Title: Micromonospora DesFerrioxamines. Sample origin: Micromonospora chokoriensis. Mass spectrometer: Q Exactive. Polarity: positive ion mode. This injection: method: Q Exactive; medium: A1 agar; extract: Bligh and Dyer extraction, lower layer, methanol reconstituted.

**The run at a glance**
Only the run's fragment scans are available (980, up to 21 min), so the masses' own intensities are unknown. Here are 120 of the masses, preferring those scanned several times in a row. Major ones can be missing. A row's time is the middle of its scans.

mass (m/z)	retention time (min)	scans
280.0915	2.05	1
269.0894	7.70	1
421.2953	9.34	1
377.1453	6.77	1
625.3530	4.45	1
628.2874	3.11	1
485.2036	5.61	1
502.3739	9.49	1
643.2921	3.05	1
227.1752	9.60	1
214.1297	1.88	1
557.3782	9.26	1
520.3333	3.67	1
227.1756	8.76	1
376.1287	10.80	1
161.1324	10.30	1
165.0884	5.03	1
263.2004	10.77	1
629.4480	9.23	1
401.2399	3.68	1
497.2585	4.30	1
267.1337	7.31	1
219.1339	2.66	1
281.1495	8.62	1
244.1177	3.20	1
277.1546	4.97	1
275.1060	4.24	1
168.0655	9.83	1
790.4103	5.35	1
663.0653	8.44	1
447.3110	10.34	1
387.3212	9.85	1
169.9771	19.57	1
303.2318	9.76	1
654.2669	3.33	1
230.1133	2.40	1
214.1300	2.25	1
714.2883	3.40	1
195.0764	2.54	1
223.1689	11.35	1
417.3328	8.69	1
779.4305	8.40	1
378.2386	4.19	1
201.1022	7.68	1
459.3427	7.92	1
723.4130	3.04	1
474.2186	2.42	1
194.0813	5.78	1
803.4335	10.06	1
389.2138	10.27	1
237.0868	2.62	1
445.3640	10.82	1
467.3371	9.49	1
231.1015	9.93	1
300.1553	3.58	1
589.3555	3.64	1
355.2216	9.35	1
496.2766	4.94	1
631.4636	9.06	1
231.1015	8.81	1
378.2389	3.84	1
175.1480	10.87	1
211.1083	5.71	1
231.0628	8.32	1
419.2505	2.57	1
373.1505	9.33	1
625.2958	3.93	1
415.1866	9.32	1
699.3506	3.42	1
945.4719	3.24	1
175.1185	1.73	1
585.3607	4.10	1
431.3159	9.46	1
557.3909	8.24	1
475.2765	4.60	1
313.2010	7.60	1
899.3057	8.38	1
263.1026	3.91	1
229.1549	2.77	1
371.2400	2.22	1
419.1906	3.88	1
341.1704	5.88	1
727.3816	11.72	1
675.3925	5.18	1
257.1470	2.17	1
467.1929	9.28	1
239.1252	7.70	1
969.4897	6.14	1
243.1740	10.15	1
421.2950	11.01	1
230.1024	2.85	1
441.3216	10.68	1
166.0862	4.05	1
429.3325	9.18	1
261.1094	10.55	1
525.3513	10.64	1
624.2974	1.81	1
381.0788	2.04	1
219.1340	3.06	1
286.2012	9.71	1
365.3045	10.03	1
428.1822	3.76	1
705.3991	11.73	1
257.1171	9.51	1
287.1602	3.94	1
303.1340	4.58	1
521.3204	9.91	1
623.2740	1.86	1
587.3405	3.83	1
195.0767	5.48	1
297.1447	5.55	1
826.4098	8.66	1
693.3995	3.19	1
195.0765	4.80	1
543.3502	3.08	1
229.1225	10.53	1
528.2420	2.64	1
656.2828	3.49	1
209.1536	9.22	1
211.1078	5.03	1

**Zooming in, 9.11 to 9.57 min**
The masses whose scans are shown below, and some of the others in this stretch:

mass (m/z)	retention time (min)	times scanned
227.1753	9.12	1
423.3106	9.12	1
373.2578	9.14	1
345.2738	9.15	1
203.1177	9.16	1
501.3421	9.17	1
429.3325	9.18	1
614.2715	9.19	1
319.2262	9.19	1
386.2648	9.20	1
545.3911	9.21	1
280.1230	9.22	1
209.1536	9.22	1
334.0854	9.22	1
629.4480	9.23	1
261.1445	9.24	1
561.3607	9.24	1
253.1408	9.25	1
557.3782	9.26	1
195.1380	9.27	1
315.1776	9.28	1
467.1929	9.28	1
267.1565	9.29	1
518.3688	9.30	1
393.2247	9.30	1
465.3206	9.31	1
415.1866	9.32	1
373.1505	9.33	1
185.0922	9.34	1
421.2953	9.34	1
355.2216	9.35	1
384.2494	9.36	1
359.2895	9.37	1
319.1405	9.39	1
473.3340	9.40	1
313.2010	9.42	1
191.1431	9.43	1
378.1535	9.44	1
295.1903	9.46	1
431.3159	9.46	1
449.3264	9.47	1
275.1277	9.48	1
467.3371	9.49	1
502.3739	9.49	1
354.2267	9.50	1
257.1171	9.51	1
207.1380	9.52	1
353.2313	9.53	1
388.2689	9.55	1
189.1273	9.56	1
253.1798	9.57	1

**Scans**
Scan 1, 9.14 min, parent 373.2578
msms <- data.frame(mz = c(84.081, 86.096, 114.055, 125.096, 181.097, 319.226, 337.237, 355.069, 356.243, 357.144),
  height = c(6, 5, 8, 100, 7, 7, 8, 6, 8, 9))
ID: Small ions: 125.096 C8H13O+, 114.055 C5H8NO2+, 86.096 C5H12N+, 84.081 C5H10N+. Tentative formulas, best first: C20H37O6+, score 0.15. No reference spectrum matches.

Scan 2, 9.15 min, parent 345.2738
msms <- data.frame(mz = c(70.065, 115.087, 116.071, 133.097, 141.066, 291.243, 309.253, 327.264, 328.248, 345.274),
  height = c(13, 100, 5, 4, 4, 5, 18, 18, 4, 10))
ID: [M+H]+ of C18H36N2O4; a weak lead is 3-hydroxytridecanoyl ornithine, CCCCCCCCCCC(O)CC(=O)NC(CCCN)C(=O)O or something close to it. Class: Carboxylic acids and derivatives.
Annotated peaks:
  m/z 70.065 C4H8N+
  m/z 115.087 C5H11N2O+
  m/z 116.071 C5H10NO2+
  m/z 291.243 C18H31N2O+ loss of 3 H2O
  m/z 309.253 C18H33N2O2+ loss of 2 H2O
  m/z 327.264 C18H35N2O3+ loss of H2O
  m/z 328.248 C18H34NO4+ loss of NH3
  m/z 345.274 precursor

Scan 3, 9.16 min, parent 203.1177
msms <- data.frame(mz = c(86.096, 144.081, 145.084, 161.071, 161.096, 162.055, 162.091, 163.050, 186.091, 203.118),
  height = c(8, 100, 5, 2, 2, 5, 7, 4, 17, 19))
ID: Likely formula C12H14N2O ([M+H]+, ion C12H15N2O+).
Ranked candidates for C12H14N2O [M+H]+:
  N-Acetyltryptamine, CC(=O)NCCc1c[nH]c2ccccc12 19%
  not listed 81%
Annotated peaks:
  m/z 144.081 C10H10N+ loss of C2H5NO
  m/z 162.091 C10H12NO+ loss of C2H3N
  m/z 186.091 C12H12NO+ loss of NH3
  m/z 203.118 precursor

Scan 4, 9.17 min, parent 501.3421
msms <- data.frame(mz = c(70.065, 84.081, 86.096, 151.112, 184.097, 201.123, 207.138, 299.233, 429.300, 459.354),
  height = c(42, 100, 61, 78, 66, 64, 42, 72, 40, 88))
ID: Small ions: 151.112 C10H15O+, 86.096 C5H12N+, 84.081 C5H10N+, 70.065 C4H8N+. Possible markers: 86.096 (leucine or isoleucine immonium), 84.081 (lysine or pipecolate immonium), 70.065 (proline immonium). No formula scored well. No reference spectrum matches.

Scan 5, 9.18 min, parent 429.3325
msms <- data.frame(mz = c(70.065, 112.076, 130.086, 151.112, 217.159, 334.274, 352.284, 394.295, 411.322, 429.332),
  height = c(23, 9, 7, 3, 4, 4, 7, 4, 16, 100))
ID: Likely formula C23H44N2O5 ([M+H]+, ion C23H45N2O5+).
Annotated peaks:
  m/z 70.065 C4H8N+
  m/z 112.076 C6H10NO+
  m/z 130.086 C6H12NO2+
  m/z 151.112 C10H15O+
  m/z 217.159 C15H21O+
  m/z 334.274 C21H36NO2+
  m/z 352.284 C21H38NO3+ loss of C2H7NO2
  m/z 394.295 C23H40NO4+ loss of H2O + NH3
  m/z 411.322 C23H43N2O4+ loss of H2O
  m/z 429.332 precursor

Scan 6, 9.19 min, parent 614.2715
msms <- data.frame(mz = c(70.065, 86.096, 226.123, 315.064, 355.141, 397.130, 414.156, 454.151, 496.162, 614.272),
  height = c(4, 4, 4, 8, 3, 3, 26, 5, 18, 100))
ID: Level 4: C30H37F2N7O3S | [M+H]+.
Annotated peaks:
  m/z 70.065 C4H8N+
  m/z 86.096 C5H12N+
  m/z 397.130 C21H19F2N4S+
  m/z 454.151 C23H22F2N5OS+
  m/z 496.162 C25H24F2N5O2S+
  m/z 614.272 precursor

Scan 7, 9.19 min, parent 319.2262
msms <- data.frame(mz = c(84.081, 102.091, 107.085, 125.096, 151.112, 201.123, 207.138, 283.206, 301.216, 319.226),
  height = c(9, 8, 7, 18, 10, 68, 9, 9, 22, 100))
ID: Mass differences fit H2O to 301.216, 2 H2O to 283.206. Small ions: 151.112 C10H15O+, 125.096 C8H13O+, 107.085 C8H11+, 102.091 C5H12NO+, 84.081 C5H10N+. No formula scored well. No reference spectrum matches.

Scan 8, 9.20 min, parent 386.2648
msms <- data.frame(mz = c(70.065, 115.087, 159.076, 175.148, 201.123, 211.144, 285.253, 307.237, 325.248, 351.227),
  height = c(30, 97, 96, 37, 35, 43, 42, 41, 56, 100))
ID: Ion formula C19H36N3O5+; adduct and structure open.
Annotated peaks:
  m/z 70.065 C4H8N+
  m/z 115.087 C5H11N2O+
  m/z 159.076 C6H11N2O3+
  m/z 175.148 C13H19+
  m/z 201.123 C9H17N2O3+
  m/z 211.144 C11H19N2O2+
  m/z 285.253 C16H33N2O2+
  m/z 307.237 C18H31N2O2+ loss of CH5NO3
  m/z 325.248 C18H33N2O3+ loss of CH3NO2
  m/z 351.227 C19H31N2O4+ loss of H2O + NH3

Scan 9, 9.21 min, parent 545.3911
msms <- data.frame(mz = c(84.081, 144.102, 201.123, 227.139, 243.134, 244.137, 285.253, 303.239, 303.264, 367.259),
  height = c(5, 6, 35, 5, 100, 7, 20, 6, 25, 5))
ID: Tentative formulas, best first: C27H53N4O7+, score 0.57. Assuming C27H53N4O7+: peaks explained: 367.259 C20H35N2O4+, 303.264 C16H35N2O3+, 303.239 C14H31N4O3+, 285.253 C16H33N2O2+, 243.134 C11H19N2O4+, 227.139 C11H19N2O3+, 201.123 C9H17N2O3+, 144.102 C7H14NO2+, 84.081 C5H10N+. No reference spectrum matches.

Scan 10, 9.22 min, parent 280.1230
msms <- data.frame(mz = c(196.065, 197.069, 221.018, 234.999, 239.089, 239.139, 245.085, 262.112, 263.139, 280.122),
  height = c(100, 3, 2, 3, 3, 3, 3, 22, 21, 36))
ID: Likely formula C12H17N5OS ([M+H]+, ion C12H18N5OS+).
Ranked candidates for C12H17N5OS [M+H]+:
  CSc1nc(NCC=C(C)CO)c2c(ncn2C)n1 19%
  CSc1nc(NCC=C(C)CO)c2ncn(C)c2n1 (in silico) 6%
  CSc1nc(N(C)CC=C(C)CO)c2[nH]cnc2n1 (in silico) 4%
  not listed 71%
Annotated peaks:
  m/z 196.065 C7H10N5S+ loss of C5H8O
  m/z 262.112 C12H16N5S+ loss of H2O
  m/z 280.122 precursor

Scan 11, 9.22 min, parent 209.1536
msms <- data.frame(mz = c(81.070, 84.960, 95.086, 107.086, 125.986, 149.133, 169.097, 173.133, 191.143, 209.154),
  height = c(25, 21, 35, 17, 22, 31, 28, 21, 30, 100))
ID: Mass differences fit H2O to 191.143, 2 H2O to 173.133, C2H4O2 to 149.133. Small ions: 149.133 C11H17+, 107.086 C8H11+, 95.086 C7H11+, 81.070 C6H9+. No formula scored well. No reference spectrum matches.

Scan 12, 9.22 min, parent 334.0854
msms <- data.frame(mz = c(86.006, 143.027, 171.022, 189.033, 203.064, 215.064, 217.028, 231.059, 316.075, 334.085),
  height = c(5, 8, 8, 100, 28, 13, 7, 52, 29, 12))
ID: Likely formula C15H15N3O4S ([M+H]+, ion C15H16N3O4S+). Class: Carboxylic acids and derivatives.
Ranked candidates for C15H15N3O4S [M+H]+:
  O=C(O)CNC(=O)C1CSC(C(O)c2c[nH]c3ccccc23)=N1 (in silico) 23%
  not listed 77%
Annotated peaks:
  m/z 86.006 C3H4NS+
  m/z 143.027 C5H7N2OS+
  m/z 203.064 C11H11N2S+
  m/z 215.064 C12H11N2S+
  m/z 217.028 C7H9N2O4S+
  m/z 231.059 C12H11N2OS+
  m/z 316.075 C15H14N3O3S+ loss of H2O
  m/z 334.085 precursor

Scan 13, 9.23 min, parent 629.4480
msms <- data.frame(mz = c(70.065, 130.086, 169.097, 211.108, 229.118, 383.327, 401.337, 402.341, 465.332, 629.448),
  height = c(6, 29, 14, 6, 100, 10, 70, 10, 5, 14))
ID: Small ions: 169.097 C8H13N2O2+, 130.086 C6H12NO2+, 70.065 C4H8N+. Tentative formulas, best first: C32H61N4O8+, score 0.30. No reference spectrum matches.

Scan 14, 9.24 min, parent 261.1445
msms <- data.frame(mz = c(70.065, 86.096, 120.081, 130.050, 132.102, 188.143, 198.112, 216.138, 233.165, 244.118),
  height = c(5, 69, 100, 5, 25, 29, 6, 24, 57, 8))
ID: Likely formula C11H20N2O5 ([M+H]+, ion C11H21N2O5+).
Ranked candidates for C11H20N2O5 [M+H]+:
  gamma-Glu-Ile, CCC(C)C(NC(=O)CCC(N)C(=O)O)C(=O)O 20%
  gamma-Glutamylleucine, CC(C)CC(NC(=O)CCC(N)C(=O)O)C(=O)O 10%
  2-[[(4S)-4-amino-4-carboxybutanoyl]amino]hexanoic acid, CCCCC(NC(=O)CCC(N)C(=O)O)C(=O)O 5%
  not listed 65%
Annotated peaks:
  m/z 70.065 C4H8N+
  m/z 86.096 C5H12N+
  m/z 120.081 C8H10N+
  m/z 130.050 C5H8NO3+
  m/z 132.102 C6H14NO2+
  m/z 198.112 C10H16NO3+ loss of CH5NO2
  m/z 244.118 C11H18NO5+ loss of NH3

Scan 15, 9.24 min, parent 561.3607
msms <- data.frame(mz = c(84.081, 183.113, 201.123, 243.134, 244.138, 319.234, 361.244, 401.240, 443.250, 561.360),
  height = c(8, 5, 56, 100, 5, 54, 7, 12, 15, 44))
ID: Level 2: deferoxamine | C25H48N6O8 | [M+H]+ | N(CCCCCN(O)C(=O)CCC(=O)NCCCCCN(O)C(C)=O)C(=O)CCC(=O)N(O)CCCCCN.
Annotated peaks:
  m/z 84.081 C5H10N+
  m/z 183.113 C9H15N2O2+
  m/z 201.123 C9H17N2O3+
  m/z 243.134 C11H19N2O4+
  m/z 319.234 C14H31N4O4+
  m/z 361.244 C16H33N4O5+
  m/z 401.240 C18H33N4O6+
  m/z 443.250 C20H35N4O7+
  m/z 561.360 precursor

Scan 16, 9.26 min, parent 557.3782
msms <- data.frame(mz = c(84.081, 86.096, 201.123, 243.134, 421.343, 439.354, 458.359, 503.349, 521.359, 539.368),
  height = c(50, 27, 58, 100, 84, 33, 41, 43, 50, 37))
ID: Mass differences fit H2O to 539.368. Tentative formulas, best first: C29H53N2O8+, score 0.52. If right, neutral C29H52N2O8, [M+H]+. Assuming C29H53N2O8+: peaks explained: 539.368 C29H51N2O7+, 521.359 C29H49N2O6+, 503.349 C29H47N2O5+, 439.354 C25H47N2O4+, 421.343 C25H45N2O3+, 243.134 C11H19N2O4+, 201.123 C9H17N2O3+, 86.096 C5H12N+, 84.081 C5H10N+. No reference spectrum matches.

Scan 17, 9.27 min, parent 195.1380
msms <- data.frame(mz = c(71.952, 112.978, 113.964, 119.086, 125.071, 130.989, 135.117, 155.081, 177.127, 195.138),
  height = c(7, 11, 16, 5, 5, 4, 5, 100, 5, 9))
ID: Likely formula C12H18O2 ([M+H]+, ion C12H19O2+). Some main peaks are unassigned, so the spectrum may be mixed.

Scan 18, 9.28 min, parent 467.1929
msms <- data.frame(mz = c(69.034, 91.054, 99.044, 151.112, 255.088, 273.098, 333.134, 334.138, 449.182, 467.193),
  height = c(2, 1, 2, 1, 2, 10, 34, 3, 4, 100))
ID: [M+H]+ of C24H26N4O6; a weak lead is Cc1cc2nc3c(=O)n(Cc4ccccc4)c(=O)nc-3n(CC(O)C(O)C(O)CO)c2cc1C or something close to it.
Ranked candidates for C24H26N4O6 [M+H]+:
  Cc1cc2nc3c(=O)n(Cc4ccccc4)c(=O)nc-3n(CC(O)C(O)C(O)CO)c2cc1C 41%
  not listed 59%
Annotated peaks:
  m/z 69.034 C4H5O+
  m/z 99.044 C5H7O2+
  m/z 255.088 C13H11N4O2+
  m/z 273.098 C13H13N4O3+
  m/z 449.182 C24H25N4O5+ loss of H2O
  m/z 467.193 precursor

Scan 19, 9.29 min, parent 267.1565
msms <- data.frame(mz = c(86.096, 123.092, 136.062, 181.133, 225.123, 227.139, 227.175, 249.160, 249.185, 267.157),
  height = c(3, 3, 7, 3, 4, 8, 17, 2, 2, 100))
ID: Small ions: 136.062 C5H6N5+, 123.092 C7H11N2+, 86.096 C5H12N+. Possible markers: 136.062 (protonated adenine), 86.096 (leucine or isoleucine immonium). No formula scored well. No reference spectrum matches.

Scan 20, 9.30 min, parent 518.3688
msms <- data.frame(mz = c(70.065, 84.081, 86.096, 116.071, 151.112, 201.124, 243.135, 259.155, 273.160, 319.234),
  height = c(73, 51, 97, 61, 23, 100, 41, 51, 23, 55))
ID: Small ions: 151.112 C10H15O+, 116.071 C5H10NO2+, 86.096 C5H12N+, 84.081 C5H10N+, 70.065 C4H8N+. Possible markers: 86.096 (leucine or isoleucine immonium), 84.081 (lysine or pipecolate immonium), 70.065 (proline immonium). No formula scored well. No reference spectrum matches.

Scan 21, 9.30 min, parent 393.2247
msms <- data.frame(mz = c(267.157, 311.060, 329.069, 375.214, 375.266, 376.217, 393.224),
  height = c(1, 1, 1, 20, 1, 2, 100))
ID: Tentatively 6-keto-PGF1a, CCCCCC(O)C=CC1C(O)CC(O)C1CC(=O)CCCCC(=O)O (C20H34O6, [M+Na]+).
Ranked candidates for C20H34O6 [M+Na]+:
  6-keto-PGF1a, CCCCCC(O)C=CC1C(O)CC(O)C1CC(=O)CCCCC(=O)O 61%
  CCCCCC(O)C=CC1OC(C(O)CC=CCCCC(=O)O)CC1O 9%
  CC1(O)CC23CC1CCC2C(C)(O)C1CC(O)C(C)(C)C1(O)C(O)C3O 5%
  CCCCCC(O)C=CC(O)C1CC(O)C(CC=CCCCC(=O)O)O1 5%
  not listed 20%
Annotated peaks:
  m/z 267.157 C13H24NaO4+
  m/z 375.214 C20H32NaO5+ loss of H2O
  m/z 393.224 precursor

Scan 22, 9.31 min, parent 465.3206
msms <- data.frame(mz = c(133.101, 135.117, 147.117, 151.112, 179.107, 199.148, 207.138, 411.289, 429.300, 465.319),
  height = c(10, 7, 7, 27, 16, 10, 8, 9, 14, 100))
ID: Ion formula C27H45O6+; adduct and structure open.
Annotated peaks:
  m/z 133.101 C10H13+
  m/z 135.117 C10H15+
  m/z 147.117 C11H15+
  m/z 151.112 C10H15O+
  m/z 179.107 C11H15O2+
  m/z 199.148 C15H19+
  m/z 207.138 C13H19O2+
  m/z 411.289 C27H39O3+ loss of 3 H2O
  m/z 429.300 C27H41O4+ loss of 2 H2O
  m/z 465.319 precursor

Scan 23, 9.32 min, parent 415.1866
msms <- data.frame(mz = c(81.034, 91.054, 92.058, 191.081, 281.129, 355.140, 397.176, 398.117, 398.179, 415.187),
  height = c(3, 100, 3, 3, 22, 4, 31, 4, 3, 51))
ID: [M+H]+ of C22H26N2O6; a weak lead is Cc1cc2c(cc1C)n(CC(O)C(O)C(O)CO)c(=O)c(=O)n2Cc1ccccc1 or something close to it.
Ranked candidates for C22H26N2O6 [M+H]+:
  Cc1cc2c(cc1C)n(CC(O)C(O)C(O)CO)c(=O)c(=O)n2Cc1ccccc1 22%
  not listed 78%
Annotated peaks:
  m/z 91.054 C7H7+
  m/z 281.129 C17H17N2O2+
  m/z 397.176 C22H25N2O5+ loss of H2O
  m/z 415.187 precursor

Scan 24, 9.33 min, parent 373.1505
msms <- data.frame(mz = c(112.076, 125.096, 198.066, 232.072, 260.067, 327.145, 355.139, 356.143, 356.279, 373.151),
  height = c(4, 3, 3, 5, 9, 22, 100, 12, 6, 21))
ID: Likely formula C18H20N4O5 ([M+H]+, ion C18H21N4O5+). Class: Carboxylic acids and derivatives.
Annotated peaks:
  m/z 232.072 C11H10N3O3+
  m/z 260.067 C12H10N3O4+
  m/z 327.145 C17H19N4O3+ loss of CH2O2
  m/z 355.139 C18H19N4O4+ loss of H2O
  m/z 373.151 precursor

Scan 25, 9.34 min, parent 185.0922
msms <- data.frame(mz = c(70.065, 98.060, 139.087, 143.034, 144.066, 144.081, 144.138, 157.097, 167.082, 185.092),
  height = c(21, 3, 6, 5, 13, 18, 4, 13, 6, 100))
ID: Ion formula C8H13N2O3+; adduct and structure open. Class: Carboxylic acids and derivatives.
Annotated peaks:
  m/z 70.065 C4H8N+
  m/z 98.060 C5H8NO+ loss of C3H5NO2
  m/z 139.087 C7H11N2O+ loss of CH2O2
  m/z 144.066 C6H10NO3+ loss of C2H3N
  m/z 157.097 C7H13N2O2+ loss of CO
  m/z 167.082 C8H11N2O2+ loss of H2O
  m/z 185.092 precursor

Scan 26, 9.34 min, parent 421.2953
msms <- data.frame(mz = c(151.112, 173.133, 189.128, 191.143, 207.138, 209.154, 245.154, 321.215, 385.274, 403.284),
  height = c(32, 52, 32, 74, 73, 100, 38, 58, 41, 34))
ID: Ion formula C25H41O5+; adduct and structure open.
Annotated peaks:
  m/z 151.112 C10H15O+
  m/z 173.133 C13H17+
  m/z 189.128 C13H17O+
  m/z 191.143 C13H19O+
  m/z 207.138 C13H19O2+
  m/z 209.154 C13H21O2+
  m/z 245.154 C16H21O2+
  m/z 385.274 C25H37O3+ loss of 2 H2O
  m/z 403.284 C25H39O4+ loss of H2O

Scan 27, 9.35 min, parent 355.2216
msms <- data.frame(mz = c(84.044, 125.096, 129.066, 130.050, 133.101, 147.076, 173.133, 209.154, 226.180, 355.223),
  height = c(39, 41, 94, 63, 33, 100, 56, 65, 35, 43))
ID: Best ion formula, uncertain: C18H31N2O5+.
Annotated peaks:
  m/z 84.044 C4H6NO+
  m/z 125.096 C8H13O+
  m/z 129.066 C5H9N2O2+
  m/z 130.050 C5H8NO3+
  m/z 133.101 C10H13+
  m/z 147.076 C5H11N2O3+
  m/z 173.133 C13H17+
  m/z 209.154 C13H21O2+
  m/z 226.180 C13H24NO2+
  m/z 355.223 precursor

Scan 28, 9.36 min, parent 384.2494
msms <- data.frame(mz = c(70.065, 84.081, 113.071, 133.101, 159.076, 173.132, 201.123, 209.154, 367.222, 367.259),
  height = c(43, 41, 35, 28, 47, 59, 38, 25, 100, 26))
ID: Ion formula C19H34N3O5+; adduct and structure open.
Annotated peaks:
  m/z 70.065 C4H8N+
  m/z 84.081 C5H10N+
  m/z 113.071 C5H9N2O+
  m/z 133.101 C10H13+
  m/z 159.076 C6H11N2O3+
  m/z 173.132 C13H17+
  m/z 201.123 C9H17N2O3+
  m/z 209.154 C13H21O2+
  m/z 367.222 C19H31N2O5+ loss of NH3

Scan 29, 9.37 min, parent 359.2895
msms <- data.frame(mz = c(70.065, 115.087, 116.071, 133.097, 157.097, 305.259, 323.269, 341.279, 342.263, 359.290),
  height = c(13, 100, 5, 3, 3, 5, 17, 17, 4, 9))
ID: Likely 3-hydroxytetradecanoyl ornithine, CCCCCCCCCCCC(O)CC(=O)NC(CCCN)C(=O)O or a close isomer (C19H38N2O4, [M+H]+).
Annotated peaks:
  m/z 70.065 C4H8N+
  m/z 115.087 C5H11N2O+
  m/z 116.071 C5H10NO2+
  m/z 305.259 C19H33N2O+ loss of 3 H2O
  m/z 323.269 C19H35N2O2+ loss of 2 H2O
  m/z 341.279 C19H37N2O3+ loss of H2O
  m/z 342.263 C19H36NO4+ loss of NH3
  m/z 359.290 precursor

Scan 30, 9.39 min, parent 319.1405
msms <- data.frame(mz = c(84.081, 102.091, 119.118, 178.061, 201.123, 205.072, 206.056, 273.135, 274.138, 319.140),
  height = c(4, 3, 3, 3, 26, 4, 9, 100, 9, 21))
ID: Likely formula C15H18N4O4 ([M+H]+, ion C15H19N4O4+).
Annotated peaks:
  m/z 205.072 C9H9N4O2+
  m/z 206.056 C9H8N3O3+
  m/z 273.135 C14H17N4O2+ loss of CH2O2
  m/z 319.140 precursor

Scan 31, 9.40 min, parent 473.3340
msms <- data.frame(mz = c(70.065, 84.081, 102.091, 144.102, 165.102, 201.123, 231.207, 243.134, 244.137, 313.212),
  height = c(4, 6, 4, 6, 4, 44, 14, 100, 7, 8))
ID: Small ions: 144.102 C7H14NO2+, 84.081 C5H10N+. Tentative formulas, best first: C23H45N4O6+, score 0.09. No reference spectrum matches.

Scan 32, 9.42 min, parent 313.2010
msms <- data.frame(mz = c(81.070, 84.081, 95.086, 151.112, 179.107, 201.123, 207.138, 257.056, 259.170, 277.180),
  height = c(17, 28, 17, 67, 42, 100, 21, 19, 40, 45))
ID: Mass differences fit 2 H2O to 277.180, 3 H2O to 259.170. Small ions: 151.112 C10H15O+, 95.086 C7H11+, 84.081 C5H10N+, 81.070 C6H9+. Possible markers: 84.081 (lysine or pipecolate immonium). No formula scored well. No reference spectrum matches.

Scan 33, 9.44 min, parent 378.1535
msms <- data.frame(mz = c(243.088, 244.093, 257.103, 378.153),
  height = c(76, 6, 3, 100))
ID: No formula scored well. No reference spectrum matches.

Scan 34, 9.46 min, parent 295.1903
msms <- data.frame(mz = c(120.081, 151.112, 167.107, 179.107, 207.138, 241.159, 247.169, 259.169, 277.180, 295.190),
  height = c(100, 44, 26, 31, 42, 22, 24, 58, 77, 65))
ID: Mass differences fit H2O to 277.180, 2 H2O to 259.169, 3 H2O to 241.159. Small ions: 167.107 C10H15O2+, 151.112 C10H15O+, 120.081 C8H10N+. Possible markers: 120.081 (phenylalanine immonium). No formula scored well. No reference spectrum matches.

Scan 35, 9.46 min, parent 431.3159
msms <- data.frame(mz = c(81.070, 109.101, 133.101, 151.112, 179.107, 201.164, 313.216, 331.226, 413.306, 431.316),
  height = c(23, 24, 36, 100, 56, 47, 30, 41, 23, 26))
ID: Ion formula C27H43O4+; adduct and structure open.
Annotated peaks:
  m/z 81.070 C6H9+
  m/z 109.101 C8H13+
  m/z 133.101 C10H13+
  m/z 151.112 C10H15O+
  m/z 179.107 C11H15O2+
  m/z 201.164 C15H21+
  m/z 313.216 C21H29O2+
  m/z 331.226 C21H31O3+
  m/z 413.306 C27H41O3+ loss of H2O
  m/z 431.316 precursor

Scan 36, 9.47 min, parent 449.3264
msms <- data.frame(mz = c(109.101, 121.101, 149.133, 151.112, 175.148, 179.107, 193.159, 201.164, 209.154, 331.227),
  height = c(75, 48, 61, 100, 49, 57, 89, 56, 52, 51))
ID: Small ions: 151.112 C10H15O+, 149.133 C11H17+, 121.101 C9H13+, 109.101 C8H13+. No formula scored well. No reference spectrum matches.

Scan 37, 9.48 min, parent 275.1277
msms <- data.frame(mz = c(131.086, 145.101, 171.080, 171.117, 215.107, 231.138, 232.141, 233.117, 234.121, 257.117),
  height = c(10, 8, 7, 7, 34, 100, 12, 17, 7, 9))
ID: Ion formula C16H19O4+; adduct and structure open.
Annotated peaks:
  m/z 131.086 C10H11+
  m/z 145.101 C11H13+
  m/z 171.080 C12H11O+
  m/z 171.117 C13H15+
  m/z 215.107 C14H15O2+ loss of C2H4O2
  m/z 231.138 C15H19O2+ loss of CO2
  m/z 233.117 C14H17O3+ loss of C2H2O
  m/z 257.117 C16H17O3+ loss of H2O

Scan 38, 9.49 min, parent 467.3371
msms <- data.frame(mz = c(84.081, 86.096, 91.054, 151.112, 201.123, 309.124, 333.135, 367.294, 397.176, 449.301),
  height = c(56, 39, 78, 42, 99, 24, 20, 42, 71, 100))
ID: Small ions: 151.112 C10H15O+, 91.054 C7H7+, 86.096 C5H12N+, 84.081 C5H10N+. Possible markers: 91.054 (benzyl or tropylium), 86.096 (leucine or isoleucine immonium), 84.081 (lysine or pipecolate immonium). No formula scored well. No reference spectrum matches.

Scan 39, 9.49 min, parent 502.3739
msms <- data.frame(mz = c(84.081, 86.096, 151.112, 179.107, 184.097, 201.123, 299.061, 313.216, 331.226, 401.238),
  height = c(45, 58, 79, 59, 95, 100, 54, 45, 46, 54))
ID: Small ions: 151.112 C10H15O+, 86.096 C5H12N+, 84.081 C5H10N+. Possible markers: 86.096 (leucine or isoleucine immonium), 84.081 (lysine or pipecolate immonium). No formula scored well. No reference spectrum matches.

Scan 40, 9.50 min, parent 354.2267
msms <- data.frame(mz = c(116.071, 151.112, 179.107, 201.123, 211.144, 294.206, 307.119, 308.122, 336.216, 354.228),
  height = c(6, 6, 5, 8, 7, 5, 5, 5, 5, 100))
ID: Mass differences fit H2O to 336.216, C2H4O2 to 294.206. Small ions: 151.112 C10H15O+, 116.071 C5H10NO2+. No formula scored well. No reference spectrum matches.

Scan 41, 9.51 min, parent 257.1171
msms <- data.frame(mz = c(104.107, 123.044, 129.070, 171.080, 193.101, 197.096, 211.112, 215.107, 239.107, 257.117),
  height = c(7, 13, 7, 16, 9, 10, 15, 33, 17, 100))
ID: Ion formula C16H17O3+; adduct and structure open.
Annotated peaks:
  m/z 123.044 C7H7O2+
  m/z 129.070 C10H9+
  m/z 171.080 C12H11O+ loss of C4H6O2
  m/z 193.101 C15H13+ loss of CH2O2 + H2O
  m/z 197.096 C14H13O+ loss of C2H4O2
  m/z 211.112 C15H15O+ loss of CH2O2
  m/z 215.107 C14H15O2+ loss of C2H2O
  m/z 239.107 C16H15O2+ loss of H2O
  m/z 257.117 precursor

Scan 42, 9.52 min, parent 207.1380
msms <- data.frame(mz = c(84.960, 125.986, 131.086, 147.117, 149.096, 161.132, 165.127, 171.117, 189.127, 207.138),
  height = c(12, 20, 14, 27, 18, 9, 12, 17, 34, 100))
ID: Mass differences fit H2O to 189.127, 2 H2O to 171.117, C2H2O to 165.127, C2H4O2 to 147.117. Small ions: 165.127 C11H17O+, 161.132 C12H17+, 149.096 C10H13O+, 147.117 C11H15+, 131.086 C10H11+. No formula scored well. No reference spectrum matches.

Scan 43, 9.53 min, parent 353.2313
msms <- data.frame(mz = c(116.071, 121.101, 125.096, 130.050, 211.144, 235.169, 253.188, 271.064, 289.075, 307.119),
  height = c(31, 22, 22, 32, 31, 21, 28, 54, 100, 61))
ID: Small ions: 130.050 C5H8NO3+, 125.096 C8H13O+, 121.101 C9H13+, 116.071 C5H10NO2+. No formula scored well. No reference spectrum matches.

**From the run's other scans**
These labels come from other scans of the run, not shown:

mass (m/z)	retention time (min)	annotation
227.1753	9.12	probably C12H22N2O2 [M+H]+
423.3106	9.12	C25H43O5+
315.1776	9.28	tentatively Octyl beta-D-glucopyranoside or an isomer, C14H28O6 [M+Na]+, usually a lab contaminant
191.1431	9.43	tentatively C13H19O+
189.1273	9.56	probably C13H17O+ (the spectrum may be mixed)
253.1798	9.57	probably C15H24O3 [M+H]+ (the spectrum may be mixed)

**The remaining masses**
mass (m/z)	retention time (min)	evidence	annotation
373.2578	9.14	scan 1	not assigned
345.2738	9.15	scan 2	tentatively 3-hydroxytridecanoyl ornithine or an isomer, C18H36N2O4 [M+H]+
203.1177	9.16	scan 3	probably C12H14N2O [M+H]+
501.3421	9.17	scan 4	not assigned
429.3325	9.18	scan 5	probably C23H44N2O5 [M+H]+
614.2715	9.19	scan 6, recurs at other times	probably C30H37F2N7O3S [M+H]+ (perhaps background, or a peak's tail)
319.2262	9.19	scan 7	not assigned
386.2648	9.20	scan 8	C19H36N3O5+
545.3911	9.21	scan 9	not assigned
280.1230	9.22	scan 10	probably C12H17N5OS [M+H]+
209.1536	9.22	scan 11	not assigned
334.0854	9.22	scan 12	probably C15H15N3O4S [M+H]+
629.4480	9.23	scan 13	not assigned
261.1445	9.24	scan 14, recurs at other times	probably C11H20N2O5 [M+H]+ (perhaps background, or a peak's tail)
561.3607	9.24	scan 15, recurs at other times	putatively deferoxamine, C25H48N6O8 [M+H]+ (perhaps background, or a peak's tail)
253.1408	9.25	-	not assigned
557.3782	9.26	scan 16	not assigned
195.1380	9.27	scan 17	probably C12H18O2 [M+H]+ (the spectrum may be mixed)
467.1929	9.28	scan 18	tentatively Cc1cc2nc3c(=O)n(Cc4ccccc4)c(=O)nc-3n(CC(O)C(O)C(O)CO)c2cc1C or an isomer, C24H26N4O6 [M+H]+
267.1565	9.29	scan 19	not assigned
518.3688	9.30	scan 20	not assigned
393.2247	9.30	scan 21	tentatively 6-keto-PGF1a, C20H34O6 [M+Na]+
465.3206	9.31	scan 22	C27H45O6+
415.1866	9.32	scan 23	tentatively Cc1cc2c(cc1C)n(CC(O)C(O)C(O)CO)c(=O)c(=O)n2Cc1ccccc1 or an isomer, C22H26N2O6 [M+H]+
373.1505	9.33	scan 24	probably C18H20N4O5 [M+H]+
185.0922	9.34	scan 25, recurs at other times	C8H13N2O3+ (perhaps background, or a peak's tail)
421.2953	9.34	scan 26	C25H41O5+
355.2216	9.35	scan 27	tentatively C18H31N2O5+
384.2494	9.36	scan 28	C19H34N3O5+
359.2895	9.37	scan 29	likely 3-hydroxytetradecanoyl ornithine or an isomer, C19H38N2O4 [M+H]+
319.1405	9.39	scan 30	probably C15H18N4O4 [M+H]+
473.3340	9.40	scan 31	not assigned
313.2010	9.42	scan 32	not assigned
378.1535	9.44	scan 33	not assigned
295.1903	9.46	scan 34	not assigned
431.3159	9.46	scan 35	C27H43O4+
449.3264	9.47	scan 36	not assigned
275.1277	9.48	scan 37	C16H19O4+
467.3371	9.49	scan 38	not assigned
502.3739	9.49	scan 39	not assigned
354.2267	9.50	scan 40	not assigned
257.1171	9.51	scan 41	C16H17O3+
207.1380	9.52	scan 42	not assigned
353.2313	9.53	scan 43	not assigned
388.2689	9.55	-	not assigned